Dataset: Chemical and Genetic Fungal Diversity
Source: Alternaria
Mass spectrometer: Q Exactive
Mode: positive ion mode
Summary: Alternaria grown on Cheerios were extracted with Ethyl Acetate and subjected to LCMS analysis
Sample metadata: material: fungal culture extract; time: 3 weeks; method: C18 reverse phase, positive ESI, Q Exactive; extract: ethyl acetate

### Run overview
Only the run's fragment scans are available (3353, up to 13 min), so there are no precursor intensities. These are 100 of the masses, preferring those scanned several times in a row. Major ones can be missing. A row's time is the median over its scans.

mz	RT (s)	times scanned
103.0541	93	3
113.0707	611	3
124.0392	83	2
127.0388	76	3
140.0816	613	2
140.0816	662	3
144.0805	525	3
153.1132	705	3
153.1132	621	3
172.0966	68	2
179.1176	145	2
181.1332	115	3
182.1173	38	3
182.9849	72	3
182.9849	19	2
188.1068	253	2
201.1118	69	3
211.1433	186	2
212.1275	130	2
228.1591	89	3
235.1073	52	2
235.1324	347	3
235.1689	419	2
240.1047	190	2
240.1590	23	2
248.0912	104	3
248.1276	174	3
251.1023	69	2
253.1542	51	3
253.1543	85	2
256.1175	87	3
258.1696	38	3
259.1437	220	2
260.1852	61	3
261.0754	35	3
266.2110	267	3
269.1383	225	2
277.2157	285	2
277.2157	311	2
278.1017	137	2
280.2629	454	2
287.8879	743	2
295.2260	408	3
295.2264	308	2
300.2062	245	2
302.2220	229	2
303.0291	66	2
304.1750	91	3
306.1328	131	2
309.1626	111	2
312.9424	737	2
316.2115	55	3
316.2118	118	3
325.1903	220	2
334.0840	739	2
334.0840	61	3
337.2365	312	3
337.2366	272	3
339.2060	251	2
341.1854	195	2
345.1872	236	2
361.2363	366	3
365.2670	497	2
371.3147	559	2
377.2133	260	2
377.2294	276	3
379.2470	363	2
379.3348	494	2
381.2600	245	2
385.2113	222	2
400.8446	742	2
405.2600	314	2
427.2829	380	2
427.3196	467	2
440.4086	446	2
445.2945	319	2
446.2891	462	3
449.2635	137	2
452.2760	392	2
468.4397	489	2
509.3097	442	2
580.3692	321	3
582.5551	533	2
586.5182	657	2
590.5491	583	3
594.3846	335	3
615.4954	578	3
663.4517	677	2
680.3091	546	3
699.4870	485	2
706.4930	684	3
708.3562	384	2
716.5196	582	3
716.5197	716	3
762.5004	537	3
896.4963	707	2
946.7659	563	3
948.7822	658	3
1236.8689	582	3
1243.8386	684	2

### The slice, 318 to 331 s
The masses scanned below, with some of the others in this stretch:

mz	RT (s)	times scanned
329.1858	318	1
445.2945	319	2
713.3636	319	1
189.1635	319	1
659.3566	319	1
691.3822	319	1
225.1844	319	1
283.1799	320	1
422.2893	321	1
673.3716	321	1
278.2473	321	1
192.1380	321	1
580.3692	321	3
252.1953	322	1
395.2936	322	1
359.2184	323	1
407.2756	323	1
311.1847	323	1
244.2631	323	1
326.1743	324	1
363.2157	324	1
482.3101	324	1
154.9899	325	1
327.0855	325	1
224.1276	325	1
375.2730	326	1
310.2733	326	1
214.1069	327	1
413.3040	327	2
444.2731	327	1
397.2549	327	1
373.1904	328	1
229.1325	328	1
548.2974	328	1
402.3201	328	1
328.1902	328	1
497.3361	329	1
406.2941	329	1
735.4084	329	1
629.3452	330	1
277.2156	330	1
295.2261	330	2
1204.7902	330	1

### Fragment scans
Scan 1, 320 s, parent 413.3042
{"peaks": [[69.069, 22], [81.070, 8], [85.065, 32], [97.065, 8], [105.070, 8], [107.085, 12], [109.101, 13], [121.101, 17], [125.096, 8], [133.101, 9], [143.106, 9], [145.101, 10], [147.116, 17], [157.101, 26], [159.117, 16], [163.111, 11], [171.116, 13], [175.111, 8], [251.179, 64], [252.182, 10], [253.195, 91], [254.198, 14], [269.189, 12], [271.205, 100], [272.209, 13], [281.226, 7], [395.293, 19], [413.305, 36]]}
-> Ion formula C27H41O3+; adduct and structure open. Class: Steroids and steroid derivatives.
Annotated peaks:
  69.069 = C5H9+
  81.070 = C6H9+
  85.065 = C5H9O+
  97.065 = C6H9O+
  105.070 = C8H9+
  107.085 = C8H11+
  109.101 = C8H13+
  121.101 = C9H13+
  125.096 = C8H13O+
  133.101 = C10H13+
  143.106 = C8H15O2+
  145.101 = C11H13+
  147.116 = C11H15+
  157.101 = C12H13+
  159.117 = C12H15+
  163.111 = C11H15O+
  171.116 = C13H15+
  175.111 = C12H15O+
  251.179 = C19H23+
  253.195 = C19H25+
  269.189 = C19H25O+
  271.205 = C19H27O+
  281.226 = C21H29+
  395.293 = C27H39O2+
  413.305 = precursor

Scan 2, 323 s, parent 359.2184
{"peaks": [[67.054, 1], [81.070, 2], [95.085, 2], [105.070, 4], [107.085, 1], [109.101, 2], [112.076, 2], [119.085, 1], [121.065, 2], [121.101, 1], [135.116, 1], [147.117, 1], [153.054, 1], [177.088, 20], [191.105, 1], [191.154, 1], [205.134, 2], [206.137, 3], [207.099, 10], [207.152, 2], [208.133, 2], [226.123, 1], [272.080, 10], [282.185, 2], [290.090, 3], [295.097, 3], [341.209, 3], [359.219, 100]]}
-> Likely formula C20H32O4 ([M+Na]+, ion C20H32NaO4+).
Possible structures for C20H32O4 [M+Na]+ (probability):
  0.35 Prostaglandin A1, CCCCCC(O)C=CC1C=CC(=O)C1CCCCCCC(=O)O
  0.05 PGB1, CCCCCC(O)C=CC1=C(CCCCCCC(=O)O)C(=O)CC1
  0.60 none of these
Annotated peaks:
  67.054 = C5H7+
  81.070 = C6H9+
  95.085 = C7H11+
  105.070 = C8H9+
  107.085 = C8H11+
  109.101 = C8H13+
  119.085 = C9H11+
  121.065 = C8H9O+
  121.101 = C9H13+
  135.116 = C10H15+
  147.117 = C11H15+
  153.054 = C8H9O3+
  177.088 = C9H14NaO2+
  191.105 = C10H16NaO2+
  207.099 = C10H16NaO3+
  341.209 = C20H30NaO3+
  359.219 = precursor

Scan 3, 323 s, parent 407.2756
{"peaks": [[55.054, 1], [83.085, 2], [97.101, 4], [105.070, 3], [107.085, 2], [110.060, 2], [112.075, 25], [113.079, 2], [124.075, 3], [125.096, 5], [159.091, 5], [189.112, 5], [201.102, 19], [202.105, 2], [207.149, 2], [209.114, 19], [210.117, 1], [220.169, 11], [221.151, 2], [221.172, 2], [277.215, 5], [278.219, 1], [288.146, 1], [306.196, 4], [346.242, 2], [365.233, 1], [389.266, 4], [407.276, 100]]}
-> Losses from the precursor: H2O to 389.266. By mass alone: 159.091 C10H11N2+, 125.096 C8H13O+, 124.075 C7H10NO+, 112.075 C6H10NO+, 110.060 C6H8NO+, 107.085 C8H11+, 105.070 C8H9+, 97.101 C7H13+, 83.085 C6H11+. Tentative formulas, best first: C20H35N6O3+ 0.30.

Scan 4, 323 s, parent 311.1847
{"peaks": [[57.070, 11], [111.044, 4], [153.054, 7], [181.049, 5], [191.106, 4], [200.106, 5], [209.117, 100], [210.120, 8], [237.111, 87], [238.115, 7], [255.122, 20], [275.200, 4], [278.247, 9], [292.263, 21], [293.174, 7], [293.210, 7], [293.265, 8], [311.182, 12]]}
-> Likely formula C17H26O5 ([M+H]+, ion C17H27O5+).
Annotated peaks:
  57.070 = C4H9+
  153.054 = C8H9O3+
  181.049 = C9H9O4+
  209.117 = C12H17O3+
  237.111 = C13H17O4+
  255.122 = C13H19O5+
  293.174 = C17H25O4+
  311.182 = precursor

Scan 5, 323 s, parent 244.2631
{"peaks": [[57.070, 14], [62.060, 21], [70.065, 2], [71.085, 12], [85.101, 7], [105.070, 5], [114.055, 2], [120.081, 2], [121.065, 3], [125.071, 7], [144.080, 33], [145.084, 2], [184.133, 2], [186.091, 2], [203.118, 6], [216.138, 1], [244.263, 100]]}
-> Tentative composition C15H34NO+.
Annotated peaks:
  57.070 = C4H9+
  62.060 = C2H8NO+
  70.065 = C4H8N+
  71.085 = C5H11+
  85.101 = C6H13+
  244.263 = precursor

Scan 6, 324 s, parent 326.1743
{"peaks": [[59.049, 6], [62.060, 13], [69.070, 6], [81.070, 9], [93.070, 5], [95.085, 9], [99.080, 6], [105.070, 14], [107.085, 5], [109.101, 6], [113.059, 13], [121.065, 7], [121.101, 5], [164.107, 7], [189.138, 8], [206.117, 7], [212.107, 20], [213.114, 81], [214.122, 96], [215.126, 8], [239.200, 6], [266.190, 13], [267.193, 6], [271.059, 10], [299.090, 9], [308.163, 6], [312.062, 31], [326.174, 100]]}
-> Tentative composition C20H24NO3+.
Annotated peaks:
  59.049 = C3H7O+
  62.060 = C2H8NO+
  69.070 = C5H9+
  81.070 = C6H9+
  93.070 = C7H9+
  95.085 = C7H11+
  99.080 = C6H11O+
  105.070 = C8H9+
  107.085 = C8H11+
  109.101 = C8H13+
  113.059 = C6H9O2+
  121.065 = C8H9O+
  121.101 = C9H13+
  164.107 = C10H14NO+
  206.117 = C12H16NO2+
  212.107 = C14H14NO+
  213.114 = C14H15NO+•
  214.122 = C14H16NO+
  308.163 = C20H22NO2+
  326.174 = precursor

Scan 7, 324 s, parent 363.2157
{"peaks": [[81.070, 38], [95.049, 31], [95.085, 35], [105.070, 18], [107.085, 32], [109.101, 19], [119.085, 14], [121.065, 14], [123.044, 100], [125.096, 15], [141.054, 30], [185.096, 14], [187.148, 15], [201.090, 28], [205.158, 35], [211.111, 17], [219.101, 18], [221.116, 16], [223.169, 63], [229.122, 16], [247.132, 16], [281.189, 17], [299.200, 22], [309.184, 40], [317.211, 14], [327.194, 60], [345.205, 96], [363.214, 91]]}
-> Likely formula C21H30O5 ([M+H]+, ion C21H31O5+). Class: Prenol lipids.
Possible structures for C21H30O5 [M+H]+ (probability):
  0.08 Tricycloalternarene K, CC(CCCC(C)C1=CCC2(C)OC3=C(CC12)C(=O)CCC3O)C(=O)O
  0.04 CC(CCCC(C)C1=CCC2(C)OC3=C(CC12)C(=O)C(O)CC3)C(=O)O
  0.03 CC(C=O)=CCCC(C)C1=CCC(C)(O)C1CC1=C(O)CCC(O)C1=O
  0.85 none of these
Annotated peaks:
  81.070 = C6H9+
  95.049 = C6H7O+
  95.085 = C7H11+
  105.070 = C8H9+
  107.085 = C8H11+
  109.101 = C8H13+
  119.085 = C9H11+
  121.065 = C8H9O+
  123.044 = C7H7O2+
  125.096 = C8H13O+
  141.054 = C7H9O3+
  185.096 = C13H13O+
  187.148 = C14H19+
  201.090 = C13H13O2+
  205.158 = C14H21O+
  219.101 = C13H15O3+
  221.116 = C13H17O3+
  223.169 = C14H23O2+
  229.122 = C15H17O2+
  247.132 = C15H19O3+
  281.189 = C20H25O+
  299.200 = C20H27O2+
  309.184 = C21H25O2+
  317.211 = C20H29O3+
  327.194 = C21H27O3+
  345.205 = C21H29O4+
  363.214 = precursor

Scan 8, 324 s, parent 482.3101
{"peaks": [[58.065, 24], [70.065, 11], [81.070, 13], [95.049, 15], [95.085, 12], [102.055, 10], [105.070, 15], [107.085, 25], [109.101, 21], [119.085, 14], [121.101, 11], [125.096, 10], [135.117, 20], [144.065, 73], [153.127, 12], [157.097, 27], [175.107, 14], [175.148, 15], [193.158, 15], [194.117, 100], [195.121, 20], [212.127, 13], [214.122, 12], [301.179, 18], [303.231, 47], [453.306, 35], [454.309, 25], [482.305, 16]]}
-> Ion formula C26H44NO7+; adduct and structure open. This scan alone may not settle the call.
Annotated peaks:
  81.070 = C6H9+
  95.049 = C6H7O+
  95.085 = C7H11+
  105.070 = C8H9+
  107.085 = C8H11+
  109.101 = C8H13+
  119.085 = C9H11+
  121.101 = C9H13+
  125.096 = C8H13O+
  135.117 = C10H15+
  153.127 = C10H17O+
  175.148 = C13H19+
  193.158 = C13H21O+
  194.117 = C11H16NO2+
  212.127 = C11H18NO3+
  214.122 = C14H16NO+
  303.231 = C20H31O2+
  453.306 = C25H43NO6+•
  482.305 = precursor

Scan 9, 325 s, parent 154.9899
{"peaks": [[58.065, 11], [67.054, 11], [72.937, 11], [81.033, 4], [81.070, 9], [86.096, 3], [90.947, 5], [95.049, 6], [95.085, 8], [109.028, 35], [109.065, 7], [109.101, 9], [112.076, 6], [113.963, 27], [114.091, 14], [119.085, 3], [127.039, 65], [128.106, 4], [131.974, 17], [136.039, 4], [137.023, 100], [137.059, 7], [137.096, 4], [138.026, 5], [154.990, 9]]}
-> Reads as iron adduct ion (FeC4H7N2O+). This scan alone may not settle the call.

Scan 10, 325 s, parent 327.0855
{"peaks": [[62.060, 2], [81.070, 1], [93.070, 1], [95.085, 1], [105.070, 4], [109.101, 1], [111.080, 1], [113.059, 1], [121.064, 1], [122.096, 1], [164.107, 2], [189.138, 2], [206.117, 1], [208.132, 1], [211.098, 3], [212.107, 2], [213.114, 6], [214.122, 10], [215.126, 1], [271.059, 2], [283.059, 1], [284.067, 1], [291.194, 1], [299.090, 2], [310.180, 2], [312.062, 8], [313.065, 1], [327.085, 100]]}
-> Tentative composition C18H15O6+.

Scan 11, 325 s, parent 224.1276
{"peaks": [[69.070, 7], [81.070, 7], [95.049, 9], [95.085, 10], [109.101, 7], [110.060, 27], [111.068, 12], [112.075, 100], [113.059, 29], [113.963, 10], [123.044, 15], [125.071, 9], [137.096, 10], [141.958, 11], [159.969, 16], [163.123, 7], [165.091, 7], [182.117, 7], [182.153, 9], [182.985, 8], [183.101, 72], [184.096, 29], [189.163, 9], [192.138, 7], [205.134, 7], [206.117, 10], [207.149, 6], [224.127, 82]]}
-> Ion formula C12H18NO3+; adduct and structure open.
Annotated peaks:
  69.070 = C5H9+
  81.070 = C6H9+
  95.049 = C6H7O+
  95.085 = C7H11+
  109.101 = C8H13+
  110.060 = C6H8NO+
  112.075 = C6H10NO+
  113.059 = C6H9O2+
  123.044 = C7H7O2+
  137.096 = C9H13O+
  165.091 = C10H13O2+
  182.117 = C10H16NO2+
  183.101 = C10H15O3+
  184.096 = C9H14NO3+
  206.117 = C12H16NO2+
  224.127 = precursor

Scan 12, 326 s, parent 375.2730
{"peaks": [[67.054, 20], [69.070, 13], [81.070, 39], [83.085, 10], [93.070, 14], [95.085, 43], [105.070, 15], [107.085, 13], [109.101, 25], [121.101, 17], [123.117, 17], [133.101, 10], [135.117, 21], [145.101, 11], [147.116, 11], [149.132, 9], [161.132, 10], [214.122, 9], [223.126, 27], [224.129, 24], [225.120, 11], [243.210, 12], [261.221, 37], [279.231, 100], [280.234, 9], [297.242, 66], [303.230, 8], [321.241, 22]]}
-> Likely formula C20H38O6 ([M+H]+, ion C20H39O6+). Class: Fatty Acyls.
Annotated peaks:
  67.054 = C5H7+
  69.070 = C5H9+
  81.070 = C6H9+
  83.085 = C6H11+
  93.070 = C7H9+
  95.085 = C7H11+
  105.070 = C8H9+
  107.085 = C8H11+
  109.101 = C8H13+
  121.101 = C9H13+
  123.117 = C9H15+
  133.101 = C10H13+
  135.117 = C10H15+
  145.101 = C11H13+
  147.116 = C11H15+
  149.132 = C11H17+
  161.132 = C12H17+
  243.210 = C18H27+
  261.221 = C18H29O+
  279.231 = C18H31O2+
  297.242 = C18H33O3+
  303.230 = C20H31O2+
  321.241 = C20H33O3+

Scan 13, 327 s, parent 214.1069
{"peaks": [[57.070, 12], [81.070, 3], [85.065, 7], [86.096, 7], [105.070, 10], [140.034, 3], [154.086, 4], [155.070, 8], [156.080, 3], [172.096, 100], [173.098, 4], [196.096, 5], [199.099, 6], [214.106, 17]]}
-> Ion formula C10H16NO4+; adduct and structure open.
Annotated peaks:
  57.070 = C4H9+
  85.065 = C5H9O+
  86.096 = C5H12N+
  105.070 = C8H9+
  154.086 = C8H12NO2+
  155.070 = C8H11O3+
  172.096 = C8H14NO3+
  196.096 = C10H14NO3+
  214.106 = precursor

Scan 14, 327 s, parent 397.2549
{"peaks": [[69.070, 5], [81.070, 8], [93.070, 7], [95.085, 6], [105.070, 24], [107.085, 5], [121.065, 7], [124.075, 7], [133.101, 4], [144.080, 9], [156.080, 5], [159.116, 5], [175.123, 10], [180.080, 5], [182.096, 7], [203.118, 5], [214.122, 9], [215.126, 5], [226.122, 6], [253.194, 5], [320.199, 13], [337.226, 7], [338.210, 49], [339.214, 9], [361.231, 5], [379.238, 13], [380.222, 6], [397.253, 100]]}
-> Elutes with scan 12, and the two masses fit one molecule, C20H38O6, as [M+H]+ there and [M+Na]+ here. Going by this scan only: By mass alone: 156.080 C11H10N+, 144.080 C10H10N+, 133.101 C10H13+, 124.075 C7H10NO+, 121.065 C8H9O+, 107.085 C8H11+, 105.070 C8H9+, 95.085 C7H11+, 93.070 C7H9+, 81.070 C6H9+, 69.070 C5H9+.

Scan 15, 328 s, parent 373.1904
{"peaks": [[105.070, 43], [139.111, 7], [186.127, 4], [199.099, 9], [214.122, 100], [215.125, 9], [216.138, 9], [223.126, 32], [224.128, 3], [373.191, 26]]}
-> By mass alone: 139.111 C9H15O+, 105.070 C8H9+.

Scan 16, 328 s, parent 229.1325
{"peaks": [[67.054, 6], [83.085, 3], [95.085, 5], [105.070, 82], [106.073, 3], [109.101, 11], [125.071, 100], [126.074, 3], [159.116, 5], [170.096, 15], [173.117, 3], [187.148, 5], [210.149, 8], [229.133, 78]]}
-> Likely formula C14H16N2O ([M+H]+, ion C14H17N2O+).
Annotated peaks:
  67.054 = C5H7+
  95.085 = C7H11+
  105.070 = C8H9+
  109.101 = C8H13+
  125.071 = C6H9N2O+
  159.116 = C12H15+
  170.096 = C12H12N+
  229.133 = precursor

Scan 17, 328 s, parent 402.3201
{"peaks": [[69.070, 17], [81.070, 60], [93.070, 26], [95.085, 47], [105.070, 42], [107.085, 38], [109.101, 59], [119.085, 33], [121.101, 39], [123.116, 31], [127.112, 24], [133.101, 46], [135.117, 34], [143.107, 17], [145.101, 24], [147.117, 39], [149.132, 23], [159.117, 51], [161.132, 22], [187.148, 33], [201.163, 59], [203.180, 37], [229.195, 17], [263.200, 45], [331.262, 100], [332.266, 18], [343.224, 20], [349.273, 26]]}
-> Tentative composition C22H44NO5+.
Annotated peaks:
  69.070 = C5H9+
  81.070 = C6H9+
  93.070 = C7H9+
  95.085 = C7H11+
  105.070 = C8H9+
  107.085 = C8H11+
  109.101 = C8H13+
  119.085 = C9H11+
  121.101 = C9H13+
  123.116 = C9H15+
  127.112 = C8H15O+
  133.101 = C10H13+
  135.117 = C10H15+
  143.107 = C8H15O2+
  145.101 = C11H13+
  147.117 = C11H15+
  149.132 = C11H17+
  159.117 = C12H15+
  161.132 = C12H17+
  187.148 = C14H19+
  201.163 = C15H21+
  203.180 = C15H23+
  331.262 = C22H35O2+
  349.273 = C22H37O3+

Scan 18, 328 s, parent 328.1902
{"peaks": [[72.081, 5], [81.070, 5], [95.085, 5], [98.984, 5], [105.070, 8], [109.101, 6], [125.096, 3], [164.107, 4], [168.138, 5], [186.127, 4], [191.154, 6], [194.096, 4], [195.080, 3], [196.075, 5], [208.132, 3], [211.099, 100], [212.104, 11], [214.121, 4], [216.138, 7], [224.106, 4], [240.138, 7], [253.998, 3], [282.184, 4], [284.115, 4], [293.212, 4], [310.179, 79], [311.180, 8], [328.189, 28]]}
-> Ion formula C20H26NO3+; adduct and structure open.
Annotated peaks:
  72.081 = C4H10N+
  81.070 = C6H9+
  95.085 = C7H11+
  105.070 = C8H9+
  109.101 = C8H13+
  168.138 = C10H18NO+
  186.127 = C13H16N+
  196.075 = C13H10NO+
  211.099 = C14H13NO+•
  214.121 = C14H16NO+
  216.138 = C14H18NO+
  240.138 = C16H18NO+
  282.184 = C19H24NO+
  310.179 = C20H24NO2+
  328.189 = precursor

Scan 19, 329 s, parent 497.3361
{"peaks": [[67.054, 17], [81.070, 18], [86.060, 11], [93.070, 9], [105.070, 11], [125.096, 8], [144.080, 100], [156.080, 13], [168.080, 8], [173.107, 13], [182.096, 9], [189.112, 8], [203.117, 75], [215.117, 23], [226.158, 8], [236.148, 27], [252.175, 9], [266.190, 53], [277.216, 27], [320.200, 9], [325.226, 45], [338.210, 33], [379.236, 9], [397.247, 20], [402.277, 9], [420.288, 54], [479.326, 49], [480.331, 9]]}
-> Tentative composition C30H45N2O4+.
Annotated peaks:
  67.054 = C5H7+
  81.070 = C6H9+
  86.060 = C4H8NO+
  93.070 = C7H9+
  105.070 = C8H9+
  125.096 = C8H13O+
  144.080 = C10H10N+
  156.080 = C11H10N+
  168.080 = C12H10N+
  173.107 = C11H13N2+
  182.096 = C13H12N+
  189.112 = C9H17O4+
  203.117 = C12H15N2O+
  215.117 = C13H15N2O+
  226.158 = C16H20N+
  252.175 = C18H22N+
  266.190 = C19H24N+
  277.216 = C18H29O2+
  320.200 = C22H26NO+
  325.226 = C21H29N2O+
  338.210 = C22H28NO2+
  379.236 = C24H31N2O2+
  397.247 = C24H33N2O3+
  420.288 = C28H38NO2+
  479.326 = C30H43N2O3+

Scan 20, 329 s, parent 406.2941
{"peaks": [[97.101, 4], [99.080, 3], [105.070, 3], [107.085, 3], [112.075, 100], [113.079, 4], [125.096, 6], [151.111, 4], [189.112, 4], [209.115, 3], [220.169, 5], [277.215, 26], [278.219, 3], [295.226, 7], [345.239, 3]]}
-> Tentative composition C24H40NO4+. This ion alone may not settle the call.
Annotated peaks:
  112.075 = C6H10NO+
  125.096 = C8H13O+
  151.111 = C10H15O+
  220.169 = C14H22NO+
  277.215 = C18H29O2+
  295.226 = C18H31O3+

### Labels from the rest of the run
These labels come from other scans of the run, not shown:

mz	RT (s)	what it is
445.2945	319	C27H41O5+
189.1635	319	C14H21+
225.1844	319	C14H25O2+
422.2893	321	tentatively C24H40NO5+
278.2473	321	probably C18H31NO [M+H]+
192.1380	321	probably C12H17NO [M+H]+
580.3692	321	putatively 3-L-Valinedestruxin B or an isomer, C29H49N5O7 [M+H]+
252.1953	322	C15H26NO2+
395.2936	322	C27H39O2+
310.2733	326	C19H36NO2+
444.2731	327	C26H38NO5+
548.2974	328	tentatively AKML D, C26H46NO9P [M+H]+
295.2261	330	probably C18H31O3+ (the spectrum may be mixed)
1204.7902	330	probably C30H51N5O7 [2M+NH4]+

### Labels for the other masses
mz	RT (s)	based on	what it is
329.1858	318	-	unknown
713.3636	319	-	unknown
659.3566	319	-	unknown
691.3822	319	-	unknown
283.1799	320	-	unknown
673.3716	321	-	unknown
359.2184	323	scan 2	probably C20H32O4 [M+Na]+
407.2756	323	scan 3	unknown
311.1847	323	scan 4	probably C17H26O5 [M+H]+
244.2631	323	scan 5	tentatively C15H34NO+
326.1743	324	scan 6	tentatively C20H24NO3+
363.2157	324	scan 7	probably C21H30O5 [M+H]+
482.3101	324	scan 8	probably C26H44NO7+
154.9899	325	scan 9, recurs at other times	probably an iron adduct ion (perhaps background, or a peak's tail)
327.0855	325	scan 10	tentatively C18H15O6+
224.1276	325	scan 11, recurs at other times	C12H18NO3+ (perhaps background, or a peak's tail)
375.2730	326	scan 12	probably C20H38O6 [M+H]+
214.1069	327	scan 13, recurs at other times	C10H16NO4+ (perhaps background, or a peak's tail)
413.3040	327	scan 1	C27H41O3+
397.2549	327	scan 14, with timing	probably [M+Na]+ of the molecule that gives 375.2730 (C20H38O6)
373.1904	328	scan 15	unknown
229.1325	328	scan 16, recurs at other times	probably C14H16N2O [M+H]+ (perhaps background, or a peak's tail)
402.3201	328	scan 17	tentatively C22H44NO5+
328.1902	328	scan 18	C20H26NO3+
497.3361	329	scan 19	tentatively C30H45N2O4+
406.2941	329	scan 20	tentatively C24H40NO4+
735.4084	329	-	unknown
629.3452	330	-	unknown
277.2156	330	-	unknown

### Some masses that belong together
- At 326 s, 2 masses probably come from one molecule, C20H38O6: 375.2730 [M+H]+ and 397.2549 [M+Na]+.